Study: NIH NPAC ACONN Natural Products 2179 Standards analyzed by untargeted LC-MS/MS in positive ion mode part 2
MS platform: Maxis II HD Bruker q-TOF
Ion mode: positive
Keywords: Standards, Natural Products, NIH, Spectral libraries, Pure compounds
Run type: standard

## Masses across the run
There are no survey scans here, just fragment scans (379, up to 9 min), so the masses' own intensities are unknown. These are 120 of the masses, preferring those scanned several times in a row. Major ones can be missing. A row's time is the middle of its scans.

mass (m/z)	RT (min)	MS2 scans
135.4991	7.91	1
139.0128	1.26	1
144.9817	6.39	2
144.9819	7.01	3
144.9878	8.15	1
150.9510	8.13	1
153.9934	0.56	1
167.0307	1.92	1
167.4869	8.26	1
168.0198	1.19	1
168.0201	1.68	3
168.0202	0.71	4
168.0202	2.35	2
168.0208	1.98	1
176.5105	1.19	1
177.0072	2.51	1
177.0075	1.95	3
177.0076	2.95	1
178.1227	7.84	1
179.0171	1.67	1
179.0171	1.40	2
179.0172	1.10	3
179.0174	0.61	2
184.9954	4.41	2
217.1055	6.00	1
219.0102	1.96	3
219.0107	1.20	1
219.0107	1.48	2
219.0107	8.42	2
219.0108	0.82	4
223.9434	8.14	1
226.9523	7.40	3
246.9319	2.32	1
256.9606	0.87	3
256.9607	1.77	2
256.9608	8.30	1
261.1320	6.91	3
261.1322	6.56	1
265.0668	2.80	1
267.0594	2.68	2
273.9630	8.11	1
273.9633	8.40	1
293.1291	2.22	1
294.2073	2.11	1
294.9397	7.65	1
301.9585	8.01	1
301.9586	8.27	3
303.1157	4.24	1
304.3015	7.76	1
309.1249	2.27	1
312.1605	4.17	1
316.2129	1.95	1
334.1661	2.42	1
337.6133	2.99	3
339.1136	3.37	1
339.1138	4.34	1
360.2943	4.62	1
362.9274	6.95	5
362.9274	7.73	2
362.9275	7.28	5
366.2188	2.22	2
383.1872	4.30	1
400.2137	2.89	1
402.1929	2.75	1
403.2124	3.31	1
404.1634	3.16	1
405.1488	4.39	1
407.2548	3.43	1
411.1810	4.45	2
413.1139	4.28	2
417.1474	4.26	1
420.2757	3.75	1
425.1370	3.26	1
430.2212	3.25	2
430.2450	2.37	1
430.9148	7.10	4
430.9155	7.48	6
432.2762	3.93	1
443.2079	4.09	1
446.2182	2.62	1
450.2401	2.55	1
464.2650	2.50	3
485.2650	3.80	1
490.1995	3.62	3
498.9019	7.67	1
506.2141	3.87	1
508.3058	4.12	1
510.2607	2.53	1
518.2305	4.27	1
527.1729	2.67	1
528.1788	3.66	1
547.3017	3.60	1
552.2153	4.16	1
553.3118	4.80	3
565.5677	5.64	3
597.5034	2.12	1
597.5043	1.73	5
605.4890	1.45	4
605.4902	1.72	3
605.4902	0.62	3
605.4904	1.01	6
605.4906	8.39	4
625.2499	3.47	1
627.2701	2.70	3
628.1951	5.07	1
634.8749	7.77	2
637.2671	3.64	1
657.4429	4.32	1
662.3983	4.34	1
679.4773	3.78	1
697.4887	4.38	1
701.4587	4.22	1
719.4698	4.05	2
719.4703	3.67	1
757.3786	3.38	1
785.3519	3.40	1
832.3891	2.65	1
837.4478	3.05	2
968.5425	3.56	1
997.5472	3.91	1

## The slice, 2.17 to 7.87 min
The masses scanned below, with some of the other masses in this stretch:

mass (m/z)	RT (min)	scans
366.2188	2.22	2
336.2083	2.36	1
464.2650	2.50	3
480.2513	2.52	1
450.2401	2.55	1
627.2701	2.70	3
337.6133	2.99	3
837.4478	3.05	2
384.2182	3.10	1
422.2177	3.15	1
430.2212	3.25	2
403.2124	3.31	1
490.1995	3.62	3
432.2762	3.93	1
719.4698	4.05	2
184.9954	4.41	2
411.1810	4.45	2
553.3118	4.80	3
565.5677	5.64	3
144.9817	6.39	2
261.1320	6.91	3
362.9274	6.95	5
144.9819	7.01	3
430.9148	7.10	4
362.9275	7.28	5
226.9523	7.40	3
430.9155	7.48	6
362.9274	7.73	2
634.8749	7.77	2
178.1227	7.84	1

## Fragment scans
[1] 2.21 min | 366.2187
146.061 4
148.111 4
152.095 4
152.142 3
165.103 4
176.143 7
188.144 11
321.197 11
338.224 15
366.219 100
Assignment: Ion C22H28N3O2+, likely [M+H]+ of C22H27N3O2; structure open.

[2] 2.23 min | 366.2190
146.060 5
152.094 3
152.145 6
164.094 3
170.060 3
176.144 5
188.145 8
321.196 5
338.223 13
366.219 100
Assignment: Ion C22H28N3O2+, likely [M+H]+ of C22H27N3O2; structure open.

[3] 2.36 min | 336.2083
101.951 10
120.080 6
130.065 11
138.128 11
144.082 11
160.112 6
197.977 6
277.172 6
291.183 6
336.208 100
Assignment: Ion C21H26N3O+, likely [M+H]+ of C21H25N3O; structure open.
Possible structures for C21H25N3O [M+H]+ (probability): CC1(C)c2[nH]c3ccccc3c2CC23CN4CCCC4(CC21)C(=O)N3: 13% | CC1(C)c2[nH]c3ccccc3c2CC23NC(=O)C4(CCCN42)CCC13: 5% | other: 82%

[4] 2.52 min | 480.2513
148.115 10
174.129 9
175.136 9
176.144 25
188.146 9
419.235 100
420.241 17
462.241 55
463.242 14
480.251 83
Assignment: Ion C27H34N3O5+, likely [M+H]+ of C27H33N3O5; structure open.

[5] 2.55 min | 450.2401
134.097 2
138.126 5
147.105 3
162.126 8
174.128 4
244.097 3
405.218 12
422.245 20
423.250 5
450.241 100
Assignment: Ion C26H32N3O4+, likely [M+H]+ of C26H31N3O4; structure open. Likely class: Carboxylic acids and derivatives.
Possible structures for C26H31N3O4 [M+H]+ (probability): Cycloexpansamine A, CC1(C)CC(=O)c2c(O)ccc3c2N1C(=O)C31CC23CN4CCCC4(CC2C1(C)C)C(=O)N3: 12% | other: 88%

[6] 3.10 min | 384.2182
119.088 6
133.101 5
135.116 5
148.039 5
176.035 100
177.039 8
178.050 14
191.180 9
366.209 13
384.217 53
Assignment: Ion C23H30NO4+, likely [M+H]+ of C23H29NO4; structure open. Likely class: Isoindoles and derivatives.
Possible structures (probability): CC1CCC2C(C)(C)C(O)CCC2(C)C12Cc1c(O)cc3c(c1O2)C=NC3=O as [M+H]+ (in silico): 9% | Chartarlactam J, CC1CCC2C(C)(C)C(O)C(O)CC2(C)C12Cc1c(O)cc3c(c1O2)CN=C3O as [M+H-H2O]+: 7% | other: 84%

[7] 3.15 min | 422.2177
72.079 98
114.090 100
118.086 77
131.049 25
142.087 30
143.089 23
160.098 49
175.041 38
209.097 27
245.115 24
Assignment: Ion formula C22H32NO7+; adduct and structure open.

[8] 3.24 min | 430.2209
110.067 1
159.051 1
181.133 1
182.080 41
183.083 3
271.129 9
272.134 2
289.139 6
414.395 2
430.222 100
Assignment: Ion formula C22H33NNaO6+; adduct and structure open.

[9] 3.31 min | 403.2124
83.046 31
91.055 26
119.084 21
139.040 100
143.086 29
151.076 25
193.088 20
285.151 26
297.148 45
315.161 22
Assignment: Citreoviridin, COc1cc(=O)oc(C=CC=CC=CC(C)=CC2(C)OC(C)C(C)(O)C2O)c1C or a close isomer (C23H30O6, [M+H]+). Likely class: Pyrans.
Possible structures for C23H30O6 [M+H]+ (probability): Citreoviridin, COc1cc(=O)oc(C=CC=CC=CC(C)=CC2(C)OC(C)C(C)(O)C2O)c1C: 46% | Citreoviridin 1b, COc1cc(C=CC=CC=CC(C)=CC2(C)OC(C)C(C)(O)C2O)oc(=O)c1C: 30% | other: 24%

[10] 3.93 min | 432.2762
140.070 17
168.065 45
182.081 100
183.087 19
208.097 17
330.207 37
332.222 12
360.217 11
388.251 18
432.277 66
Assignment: Ion C25H38NO5+, likely [M+H]+ of C25H37NO5; structure open. Likely class: Prenol lipids.
Possible structures for C25H37NO5 [M+H]+ (probability): Piericidin C1, COc1nc(CC=C(C)CC=CC(C)=CC(C)C(O)C2(C)OC2C)c(C)c(O)c1OC: 39% | other: 61%

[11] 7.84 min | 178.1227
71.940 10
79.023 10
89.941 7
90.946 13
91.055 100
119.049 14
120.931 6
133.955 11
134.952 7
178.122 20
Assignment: Ion formula C11H16NO+; adduct and structure open.

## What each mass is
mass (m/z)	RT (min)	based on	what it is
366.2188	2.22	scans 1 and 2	probably C22H27N3O2 [M+H]+
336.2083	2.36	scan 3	probably C21H25N3O [M+H]+
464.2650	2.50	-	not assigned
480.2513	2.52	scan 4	probably C27H33N3O5 [M+H]+
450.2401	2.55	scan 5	probably C26H31N3O4 [M+H]+
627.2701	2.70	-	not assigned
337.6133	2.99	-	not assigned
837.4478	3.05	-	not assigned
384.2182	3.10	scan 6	probably C23H29NO4 [M+H]+
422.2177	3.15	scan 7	C22H32NO7+
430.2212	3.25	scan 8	C22H33NNaO6+
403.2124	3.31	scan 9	Citreoviridin or an isomer, C23H30O6 [M+H]+
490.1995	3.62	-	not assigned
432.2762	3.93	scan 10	probably C25H37NO5 [M+H]+
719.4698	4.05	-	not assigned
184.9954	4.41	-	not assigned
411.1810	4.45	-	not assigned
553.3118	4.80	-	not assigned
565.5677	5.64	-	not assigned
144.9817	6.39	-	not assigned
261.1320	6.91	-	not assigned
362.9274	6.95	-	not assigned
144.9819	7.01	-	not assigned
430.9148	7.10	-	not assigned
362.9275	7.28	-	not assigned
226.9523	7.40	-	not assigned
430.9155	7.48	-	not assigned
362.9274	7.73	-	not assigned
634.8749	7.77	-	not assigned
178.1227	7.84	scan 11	C11H16NO+